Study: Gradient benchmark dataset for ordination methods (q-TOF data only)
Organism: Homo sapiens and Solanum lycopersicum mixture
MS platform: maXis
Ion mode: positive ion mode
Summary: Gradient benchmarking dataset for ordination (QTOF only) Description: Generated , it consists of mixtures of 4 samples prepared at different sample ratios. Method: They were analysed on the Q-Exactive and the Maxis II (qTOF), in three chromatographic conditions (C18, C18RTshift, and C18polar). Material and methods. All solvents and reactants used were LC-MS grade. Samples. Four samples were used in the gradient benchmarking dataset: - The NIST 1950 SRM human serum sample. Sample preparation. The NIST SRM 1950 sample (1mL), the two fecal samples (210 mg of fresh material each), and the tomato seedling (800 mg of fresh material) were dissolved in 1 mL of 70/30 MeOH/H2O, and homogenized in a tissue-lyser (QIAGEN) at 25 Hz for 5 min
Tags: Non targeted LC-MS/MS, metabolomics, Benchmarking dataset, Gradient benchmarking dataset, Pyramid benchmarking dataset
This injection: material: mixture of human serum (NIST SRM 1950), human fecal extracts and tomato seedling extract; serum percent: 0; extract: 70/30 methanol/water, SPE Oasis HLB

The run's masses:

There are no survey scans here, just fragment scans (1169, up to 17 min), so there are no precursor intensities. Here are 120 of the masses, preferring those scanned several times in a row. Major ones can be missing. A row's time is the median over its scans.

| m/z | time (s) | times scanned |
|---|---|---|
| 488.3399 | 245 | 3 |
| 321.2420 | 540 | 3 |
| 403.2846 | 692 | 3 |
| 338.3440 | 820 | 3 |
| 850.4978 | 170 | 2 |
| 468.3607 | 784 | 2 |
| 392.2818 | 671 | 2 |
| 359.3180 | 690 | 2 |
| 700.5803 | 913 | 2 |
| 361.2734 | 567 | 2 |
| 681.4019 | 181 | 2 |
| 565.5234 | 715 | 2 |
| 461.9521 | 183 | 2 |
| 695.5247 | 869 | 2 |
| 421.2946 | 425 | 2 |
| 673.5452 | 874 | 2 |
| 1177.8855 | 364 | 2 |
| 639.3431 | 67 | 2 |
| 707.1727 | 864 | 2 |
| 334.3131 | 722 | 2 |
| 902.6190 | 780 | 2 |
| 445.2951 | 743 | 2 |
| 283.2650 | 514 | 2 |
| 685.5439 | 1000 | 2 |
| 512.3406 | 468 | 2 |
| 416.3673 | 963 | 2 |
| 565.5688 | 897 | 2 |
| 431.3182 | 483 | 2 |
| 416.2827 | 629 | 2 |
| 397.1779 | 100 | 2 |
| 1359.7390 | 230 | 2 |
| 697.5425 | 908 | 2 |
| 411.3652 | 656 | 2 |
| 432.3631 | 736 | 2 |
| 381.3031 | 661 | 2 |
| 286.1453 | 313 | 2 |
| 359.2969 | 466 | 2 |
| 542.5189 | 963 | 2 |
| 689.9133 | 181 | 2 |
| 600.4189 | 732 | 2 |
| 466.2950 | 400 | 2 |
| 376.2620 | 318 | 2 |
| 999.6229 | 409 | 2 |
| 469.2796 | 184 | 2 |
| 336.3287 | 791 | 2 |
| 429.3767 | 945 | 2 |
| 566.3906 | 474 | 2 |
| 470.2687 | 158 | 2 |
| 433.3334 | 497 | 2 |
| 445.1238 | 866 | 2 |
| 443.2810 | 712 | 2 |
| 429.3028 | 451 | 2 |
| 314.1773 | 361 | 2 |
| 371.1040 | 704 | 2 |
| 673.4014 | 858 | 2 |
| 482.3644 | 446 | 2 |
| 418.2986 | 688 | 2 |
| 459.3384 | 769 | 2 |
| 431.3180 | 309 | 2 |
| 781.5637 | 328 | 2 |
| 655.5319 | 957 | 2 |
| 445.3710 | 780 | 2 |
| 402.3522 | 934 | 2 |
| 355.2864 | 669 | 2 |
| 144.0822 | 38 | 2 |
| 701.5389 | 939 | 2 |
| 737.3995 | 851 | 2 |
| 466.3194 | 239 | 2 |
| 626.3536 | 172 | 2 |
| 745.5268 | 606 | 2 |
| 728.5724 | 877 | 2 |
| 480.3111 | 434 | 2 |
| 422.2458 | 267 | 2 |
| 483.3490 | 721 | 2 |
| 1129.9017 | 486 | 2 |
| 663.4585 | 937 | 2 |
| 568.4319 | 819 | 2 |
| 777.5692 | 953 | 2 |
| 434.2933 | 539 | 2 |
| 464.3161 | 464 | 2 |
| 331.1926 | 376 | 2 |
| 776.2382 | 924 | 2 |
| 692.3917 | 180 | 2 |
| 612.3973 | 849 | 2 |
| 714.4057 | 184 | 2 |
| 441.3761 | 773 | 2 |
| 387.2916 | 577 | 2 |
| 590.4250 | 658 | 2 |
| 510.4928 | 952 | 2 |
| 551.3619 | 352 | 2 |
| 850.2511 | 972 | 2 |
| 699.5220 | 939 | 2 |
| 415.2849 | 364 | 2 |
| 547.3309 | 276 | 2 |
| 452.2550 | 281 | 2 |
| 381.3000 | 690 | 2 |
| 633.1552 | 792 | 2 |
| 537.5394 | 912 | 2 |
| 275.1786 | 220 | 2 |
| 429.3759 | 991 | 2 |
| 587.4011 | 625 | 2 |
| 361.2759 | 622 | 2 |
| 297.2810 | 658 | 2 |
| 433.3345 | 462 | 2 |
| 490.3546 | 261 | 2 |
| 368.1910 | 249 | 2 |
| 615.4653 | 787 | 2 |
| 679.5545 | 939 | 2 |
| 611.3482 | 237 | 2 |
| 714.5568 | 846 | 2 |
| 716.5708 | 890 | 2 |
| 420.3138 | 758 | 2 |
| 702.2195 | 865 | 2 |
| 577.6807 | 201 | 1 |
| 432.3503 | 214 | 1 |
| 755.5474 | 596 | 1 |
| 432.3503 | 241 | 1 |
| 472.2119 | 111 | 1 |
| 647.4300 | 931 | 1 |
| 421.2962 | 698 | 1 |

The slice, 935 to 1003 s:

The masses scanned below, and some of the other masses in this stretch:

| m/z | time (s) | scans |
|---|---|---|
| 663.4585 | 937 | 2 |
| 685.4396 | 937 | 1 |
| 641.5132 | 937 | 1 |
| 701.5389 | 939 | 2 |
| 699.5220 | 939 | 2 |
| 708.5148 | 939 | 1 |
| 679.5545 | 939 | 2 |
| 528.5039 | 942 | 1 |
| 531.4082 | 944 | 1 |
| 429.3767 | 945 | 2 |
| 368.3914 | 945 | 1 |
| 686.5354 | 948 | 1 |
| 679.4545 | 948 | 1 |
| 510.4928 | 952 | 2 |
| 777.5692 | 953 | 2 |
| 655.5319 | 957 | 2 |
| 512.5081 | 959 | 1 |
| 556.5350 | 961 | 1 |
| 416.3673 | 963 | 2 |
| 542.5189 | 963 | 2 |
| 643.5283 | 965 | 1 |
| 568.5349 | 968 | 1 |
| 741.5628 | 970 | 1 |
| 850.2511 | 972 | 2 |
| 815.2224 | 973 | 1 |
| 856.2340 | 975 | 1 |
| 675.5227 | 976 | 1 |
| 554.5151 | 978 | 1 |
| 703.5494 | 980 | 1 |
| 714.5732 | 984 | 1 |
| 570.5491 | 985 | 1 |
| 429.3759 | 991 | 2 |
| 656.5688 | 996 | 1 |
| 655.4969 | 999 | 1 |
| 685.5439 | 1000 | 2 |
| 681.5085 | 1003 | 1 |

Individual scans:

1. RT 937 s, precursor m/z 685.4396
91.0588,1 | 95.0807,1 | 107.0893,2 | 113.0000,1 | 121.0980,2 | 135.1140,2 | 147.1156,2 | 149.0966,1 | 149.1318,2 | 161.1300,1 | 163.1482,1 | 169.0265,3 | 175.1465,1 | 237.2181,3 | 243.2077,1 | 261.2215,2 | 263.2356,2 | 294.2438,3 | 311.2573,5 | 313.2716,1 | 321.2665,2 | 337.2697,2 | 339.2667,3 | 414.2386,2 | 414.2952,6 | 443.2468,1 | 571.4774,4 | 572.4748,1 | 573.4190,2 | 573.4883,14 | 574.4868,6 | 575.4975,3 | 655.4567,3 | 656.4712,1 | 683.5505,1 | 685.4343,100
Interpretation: Composition C42H63NaO4P+; not identified further. Another ion of the same compound would help confirm this.

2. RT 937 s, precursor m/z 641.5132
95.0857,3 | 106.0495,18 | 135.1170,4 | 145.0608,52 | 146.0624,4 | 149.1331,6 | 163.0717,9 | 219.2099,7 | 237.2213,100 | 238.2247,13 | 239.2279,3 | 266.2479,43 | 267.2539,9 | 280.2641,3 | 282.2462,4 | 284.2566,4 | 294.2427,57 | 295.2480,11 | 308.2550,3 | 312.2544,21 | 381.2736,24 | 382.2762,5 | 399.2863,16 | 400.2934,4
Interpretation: Ion C36H69N2O7+, likely [M+H]+ of C36H68N2O7; structure open.
Peak formulas, by exact mass: 399.2863 C21H39N2O5+ | 381.2736 C21H37N2O4+ | 312.2544 C18H34NO3+ | 294.2427 C18H32NO2+ | 266.2479 C17H32NO+ | 237.2213 C16H29O+ | 219.2099 C16H27+ | 163.0717 C5H11N2O4+ | 149.1331 C11H17+ | 145.0608 C5H9N2O3+ | 106.0495 C3H8NO3+
Ranked candidates for C36H68N2O7 [M+H]+: Topostin D (D640), CCCCCCCCCCCCCC(CC(=O)NCC(=O)NC(CO)C(=O)O)OC(=O)CCCCCCCCCCCC(C)C: 21% | CC(C)CCCCCCCCCCCC(=O)OC(CCCCCCCCCCC(C)C)CC(=O)NCC(=O)NC(CO)C(=O)O: 20% | NAGlySer 15:0/16:0, CCCCCCCCCCCCCCC(=O)OC(CCCCCCCC)CCCCCCC(=O)NCC(=O)NC(CO)C(=O)O: 13% | not listed: 46%

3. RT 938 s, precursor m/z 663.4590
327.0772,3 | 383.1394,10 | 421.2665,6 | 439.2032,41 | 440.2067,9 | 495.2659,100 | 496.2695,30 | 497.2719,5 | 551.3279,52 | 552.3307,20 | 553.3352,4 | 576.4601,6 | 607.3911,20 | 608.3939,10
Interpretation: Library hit: Tris(2,4-di-tert-butylphenyl)phosphate; C42H63O4P; [M+H]+; CC(C)(C)c1ccc(OP(=O)(Oc2ccc(C(C)(C)C)cc2C(C)(C)C)Oc2ccc(C(C)(C)C)cc2C(C)(C)C)c(C(C)(C)C)c1.
Peak formulas, by exact mass: 607.3911 C38H56O4P+ loss of C4H8 | 551.3279 C34H48O4P+ | 495.2659 C30H40O4P+ | 439.2032 C26H32O4P+ | 383.1394 C22H24O4P+ | 327.0772 C18H16O4P+

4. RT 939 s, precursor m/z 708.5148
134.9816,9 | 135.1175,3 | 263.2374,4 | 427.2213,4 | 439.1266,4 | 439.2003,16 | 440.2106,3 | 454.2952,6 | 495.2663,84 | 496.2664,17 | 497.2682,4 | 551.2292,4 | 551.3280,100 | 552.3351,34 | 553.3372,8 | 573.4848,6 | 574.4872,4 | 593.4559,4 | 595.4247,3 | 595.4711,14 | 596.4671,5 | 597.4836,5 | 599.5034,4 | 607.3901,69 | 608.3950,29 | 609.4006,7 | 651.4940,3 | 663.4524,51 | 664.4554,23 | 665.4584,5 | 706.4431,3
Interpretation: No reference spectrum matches. Candidate ion formulas, none certain: C46H66N3O3+ 0.10. Neutral losses: C2H7N to 663.4524.

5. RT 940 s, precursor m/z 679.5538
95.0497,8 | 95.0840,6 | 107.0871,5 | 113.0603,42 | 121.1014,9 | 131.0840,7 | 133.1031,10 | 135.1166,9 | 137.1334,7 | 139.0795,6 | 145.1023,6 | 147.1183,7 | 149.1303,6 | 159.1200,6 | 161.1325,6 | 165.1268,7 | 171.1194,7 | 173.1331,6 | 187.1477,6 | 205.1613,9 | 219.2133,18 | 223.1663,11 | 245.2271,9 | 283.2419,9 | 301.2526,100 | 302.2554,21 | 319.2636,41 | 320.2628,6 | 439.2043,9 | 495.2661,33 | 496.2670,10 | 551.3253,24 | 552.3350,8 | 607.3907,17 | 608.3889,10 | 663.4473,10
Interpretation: Best ion formula, uncertain: C39H76NaO7+. Another ion of the same compound would help confirm this.
Peak formulas, by exact mass: 319.2636 C21H35O2+ | 301.2526 C21H33O+ | 283.2419 C21H31+ | 245.2271 C18H29+ | 223.1663 C12H24NaO2+ | 187.1477 C14H19+ | 173.1331 C13H17+ | 165.1268 C11H17O+ | 161.1325 C12H17+ | 145.1023 C11H13+ | 137.1334 C10H17+ | 135.1166 C10H15+ | 121.1014 C9H13+ | 113.0603 C6H9O2+ | 95.0497 C6H7O+

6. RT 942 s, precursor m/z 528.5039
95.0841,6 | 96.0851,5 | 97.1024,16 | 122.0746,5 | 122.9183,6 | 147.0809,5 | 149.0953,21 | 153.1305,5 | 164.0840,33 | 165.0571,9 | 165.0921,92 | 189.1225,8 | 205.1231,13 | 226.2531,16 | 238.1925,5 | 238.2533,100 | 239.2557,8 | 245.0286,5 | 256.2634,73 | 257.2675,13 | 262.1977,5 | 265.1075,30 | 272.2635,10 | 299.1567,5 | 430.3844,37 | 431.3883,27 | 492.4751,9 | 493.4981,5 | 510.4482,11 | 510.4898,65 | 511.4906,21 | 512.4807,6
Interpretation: A weak lead: Cer 32:0;O3, C32H65NO4, [M+H]+.
Peak formulas, by exact mass: 510.4898 C32H64NO3+ loss of H2O | 256.2634 C16H34NO+ | 238.2533 C16H32N+ | 226.2531 C15H32N+ | 165.0921 C10H13O2+ | 149.0953 C10H13O+ | 147.0809 C10H11O+

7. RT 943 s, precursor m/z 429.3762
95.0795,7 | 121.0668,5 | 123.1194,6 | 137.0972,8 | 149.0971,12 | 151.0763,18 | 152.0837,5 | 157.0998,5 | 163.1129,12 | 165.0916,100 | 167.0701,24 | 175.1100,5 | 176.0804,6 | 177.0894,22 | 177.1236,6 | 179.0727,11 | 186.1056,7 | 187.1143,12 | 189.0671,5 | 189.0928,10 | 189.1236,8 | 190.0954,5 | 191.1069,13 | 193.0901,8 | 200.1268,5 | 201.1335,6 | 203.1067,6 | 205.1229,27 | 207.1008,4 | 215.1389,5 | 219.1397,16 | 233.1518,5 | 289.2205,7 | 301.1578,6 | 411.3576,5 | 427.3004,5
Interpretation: Composition C29H49O2+; not identified further.
Peak formulas, by exact mass: 205.1229 C13H17O2+ | 203.1067 C13H15O2+ | 191.1069 C12H15O2+ | 165.0916 C10H13O2+ | 163.1129 C11H15O+ | 151.0763 C9H11O2+ | 149.0971 C10H13O+

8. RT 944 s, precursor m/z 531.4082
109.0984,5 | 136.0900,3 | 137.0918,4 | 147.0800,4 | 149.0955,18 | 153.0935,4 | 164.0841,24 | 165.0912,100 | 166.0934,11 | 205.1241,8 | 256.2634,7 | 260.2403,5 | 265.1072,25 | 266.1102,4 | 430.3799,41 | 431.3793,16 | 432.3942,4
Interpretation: [M+H]+ of C33H54O5; probably vitamin e succinate, Cc1c(C)c2c(c(C)c1OC(=O)CCC(=O)O)CCC(C)(CCCC(C)CCCC(C)CCCC(C)C)O2 or a near isomer.
Peak formulas, by exact mass: 430.3799 C29H50O2+• | 265.1072 C14H17O5+ | 165.0912 C10H13O2+ | 164.0841 C10H12O2+• | 149.0955 C10H13O+

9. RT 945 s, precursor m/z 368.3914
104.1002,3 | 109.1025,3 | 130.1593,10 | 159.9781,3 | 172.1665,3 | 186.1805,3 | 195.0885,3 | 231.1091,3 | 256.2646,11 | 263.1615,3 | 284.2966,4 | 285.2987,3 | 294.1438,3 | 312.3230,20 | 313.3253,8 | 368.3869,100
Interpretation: Best ion formula, uncertain: C24H50NO+.

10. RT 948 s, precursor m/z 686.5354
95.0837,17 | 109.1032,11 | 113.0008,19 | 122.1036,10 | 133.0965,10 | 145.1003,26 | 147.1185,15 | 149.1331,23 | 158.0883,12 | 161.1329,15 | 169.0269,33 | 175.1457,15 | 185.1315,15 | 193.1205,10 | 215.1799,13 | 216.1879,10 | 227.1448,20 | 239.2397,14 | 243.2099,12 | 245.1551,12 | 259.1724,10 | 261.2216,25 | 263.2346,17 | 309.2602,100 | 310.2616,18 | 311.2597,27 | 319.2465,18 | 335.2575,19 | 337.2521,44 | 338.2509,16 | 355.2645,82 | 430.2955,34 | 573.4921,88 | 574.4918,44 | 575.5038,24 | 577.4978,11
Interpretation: Composition C42H72NO6+; not identified further. A better scan would help confirm this.

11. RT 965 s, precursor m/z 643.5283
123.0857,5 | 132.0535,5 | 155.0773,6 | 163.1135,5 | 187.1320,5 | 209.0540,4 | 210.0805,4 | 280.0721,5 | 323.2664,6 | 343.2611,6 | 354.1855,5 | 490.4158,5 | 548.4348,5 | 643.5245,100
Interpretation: Best ion formula, uncertain: C39H72NaO5+. A better scan would help confirm this.

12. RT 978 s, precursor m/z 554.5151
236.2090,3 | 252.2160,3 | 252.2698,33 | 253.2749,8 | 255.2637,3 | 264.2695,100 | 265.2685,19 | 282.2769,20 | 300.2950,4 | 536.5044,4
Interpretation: A weak lead: Cer 34:1;O3, C34H67NO4, [M+H]+. A better scan would help confirm this.
Peak formulas, by exact mass: 536.5044 C34H66NO3+ loss of H2O | 264.2695 C18H34N+ | 252.2698 C17H34N+

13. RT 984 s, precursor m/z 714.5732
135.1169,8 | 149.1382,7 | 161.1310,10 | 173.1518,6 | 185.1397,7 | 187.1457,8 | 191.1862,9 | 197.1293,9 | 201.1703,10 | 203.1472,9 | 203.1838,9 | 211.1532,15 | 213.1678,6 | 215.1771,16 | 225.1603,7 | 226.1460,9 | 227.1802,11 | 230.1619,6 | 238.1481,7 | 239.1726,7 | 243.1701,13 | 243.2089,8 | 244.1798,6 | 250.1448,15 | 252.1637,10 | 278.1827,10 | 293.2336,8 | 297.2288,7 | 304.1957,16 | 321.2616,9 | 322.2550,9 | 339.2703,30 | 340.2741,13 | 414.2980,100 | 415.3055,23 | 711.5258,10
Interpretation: Ion C44H76NO6+, likely [M+H]+ of C44H75NO6; structure open. A better scan would help confirm this.
Peak formulas, by exact mass: 415.3055 C23H43O6+ | 339.2703 C24H35O+ | 322.2550 C23H32N+ | 293.2336 C15H33O5+ | 250.1448 C14H20NO3+ | 227.1802 C17H23+ | 135.1169 C10H15+
Ranked candidates for C44H75NO6 [M+H]+: CCCCCCCCC=CCCCCCCCC(=O)OC1CCC2(C)C(CCC3C2CC(O)C2(C)C(C(C)CCC(=O)NCC(=O)O)CCC32)C1 (in silico): 12% | not listed: 88%

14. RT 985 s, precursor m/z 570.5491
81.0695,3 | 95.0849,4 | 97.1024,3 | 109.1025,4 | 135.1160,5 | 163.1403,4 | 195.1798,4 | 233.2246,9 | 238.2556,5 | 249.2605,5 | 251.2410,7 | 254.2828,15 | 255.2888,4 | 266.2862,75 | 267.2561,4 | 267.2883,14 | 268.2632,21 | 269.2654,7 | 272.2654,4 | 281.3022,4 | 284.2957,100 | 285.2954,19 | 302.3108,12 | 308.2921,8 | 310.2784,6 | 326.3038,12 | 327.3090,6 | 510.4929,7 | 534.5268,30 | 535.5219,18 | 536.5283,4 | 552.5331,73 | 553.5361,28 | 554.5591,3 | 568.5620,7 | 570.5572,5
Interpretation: A weak lead: Cer 35:0;O3, C35H71NO4, [M+H]+. A better scan would help confirm this.
Peak formulas, by exact mass: 552.5331 C35H70NO3+ loss of H2O | 534.5268 C35H68NO2+ loss of 2 H2O | 284.2957 C18H38NO+ | 268.2632 C17H34NO+ | 135.1160 C10H15+

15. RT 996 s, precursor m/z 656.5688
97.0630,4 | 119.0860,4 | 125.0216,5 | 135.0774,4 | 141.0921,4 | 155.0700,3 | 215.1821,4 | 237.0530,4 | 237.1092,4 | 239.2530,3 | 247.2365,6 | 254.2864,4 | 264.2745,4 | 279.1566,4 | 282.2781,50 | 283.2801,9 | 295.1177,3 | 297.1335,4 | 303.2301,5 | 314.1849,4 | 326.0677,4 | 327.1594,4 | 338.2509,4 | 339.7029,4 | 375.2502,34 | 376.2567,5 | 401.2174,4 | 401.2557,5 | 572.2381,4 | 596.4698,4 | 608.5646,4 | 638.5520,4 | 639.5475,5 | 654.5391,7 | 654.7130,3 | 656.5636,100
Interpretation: Best ion formula, uncertain: C42H74NO4+. A better scan would help confirm this.

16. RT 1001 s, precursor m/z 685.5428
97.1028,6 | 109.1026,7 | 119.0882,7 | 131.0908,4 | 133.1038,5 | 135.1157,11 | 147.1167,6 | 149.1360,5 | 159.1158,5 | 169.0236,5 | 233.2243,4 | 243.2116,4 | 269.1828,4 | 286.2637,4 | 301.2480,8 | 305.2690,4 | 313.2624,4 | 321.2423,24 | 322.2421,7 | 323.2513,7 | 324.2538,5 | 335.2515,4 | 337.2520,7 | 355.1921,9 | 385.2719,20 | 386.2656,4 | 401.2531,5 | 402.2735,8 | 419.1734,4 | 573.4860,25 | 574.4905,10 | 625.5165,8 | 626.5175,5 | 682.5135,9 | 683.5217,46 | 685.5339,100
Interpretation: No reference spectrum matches. No formula scored well. Neutral losses: C2H4O2 to 625.5165. By mass alone: 147.1167 C11H15+.

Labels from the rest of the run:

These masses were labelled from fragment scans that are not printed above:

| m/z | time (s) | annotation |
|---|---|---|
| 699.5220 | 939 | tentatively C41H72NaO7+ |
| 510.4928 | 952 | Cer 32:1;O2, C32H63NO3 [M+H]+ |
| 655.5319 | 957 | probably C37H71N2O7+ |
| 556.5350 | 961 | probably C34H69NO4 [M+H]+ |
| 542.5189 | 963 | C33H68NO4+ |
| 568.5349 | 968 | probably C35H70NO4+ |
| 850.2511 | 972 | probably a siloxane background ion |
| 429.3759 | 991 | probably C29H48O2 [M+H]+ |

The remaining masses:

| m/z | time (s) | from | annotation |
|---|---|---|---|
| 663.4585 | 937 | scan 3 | putatively Tris(2,4-di-tert-butylphenyl)phosphate, C42H63O4P [M+H]+, usually a lab contaminant |
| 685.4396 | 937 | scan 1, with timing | probably [M+Na]+ of the molecule that gives 663.4585 (putatively Tris(2,4-di-tert-butylphenyl)phosphate), usually a lab contaminant |
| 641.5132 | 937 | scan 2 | probably C36H68N2O7 [M+H]+ |
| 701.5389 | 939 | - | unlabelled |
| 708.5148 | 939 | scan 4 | unlabelled |
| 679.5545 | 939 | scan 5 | tentatively C39H76NaO7+ |
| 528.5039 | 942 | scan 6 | tentatively Cer 32:0;O3, C32H65NO4 [M+H]+ |
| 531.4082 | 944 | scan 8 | likely vitamin e succinate or an isomer, C33H54O5 [M+H]+ |
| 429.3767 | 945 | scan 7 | C29H49O2+ |
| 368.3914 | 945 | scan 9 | tentatively C24H50NO+ |
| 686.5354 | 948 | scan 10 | probably C42H72NO6+ |
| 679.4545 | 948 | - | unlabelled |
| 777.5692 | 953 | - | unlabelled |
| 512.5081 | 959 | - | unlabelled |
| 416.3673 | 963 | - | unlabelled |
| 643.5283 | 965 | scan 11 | tentatively C39H72NaO5+ |
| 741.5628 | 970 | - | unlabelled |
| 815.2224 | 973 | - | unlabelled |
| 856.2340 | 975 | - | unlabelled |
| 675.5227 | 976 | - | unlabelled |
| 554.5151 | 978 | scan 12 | tentatively Cer 34:1;O3, C34H67NO4 [M+H]+ |
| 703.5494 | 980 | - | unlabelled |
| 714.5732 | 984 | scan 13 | probably C44H75NO6 [M+H]+ |
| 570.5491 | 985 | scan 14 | tentatively Cer 35:0;O3, C35H71NO4 [M+H]+ |
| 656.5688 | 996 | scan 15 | tentatively C42H74NO4+ |
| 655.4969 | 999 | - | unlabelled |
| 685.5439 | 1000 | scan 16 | unlabelled |
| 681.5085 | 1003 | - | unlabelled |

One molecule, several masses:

- At 937 s, 2 masses probably come from one molecule, putatively Tris(2,4-di-tert-butylphenyl)phosphate (C42H63O4P), usually a lab contaminant: 663.4585 [M+H]+ and 685.4396 [M+Na]+.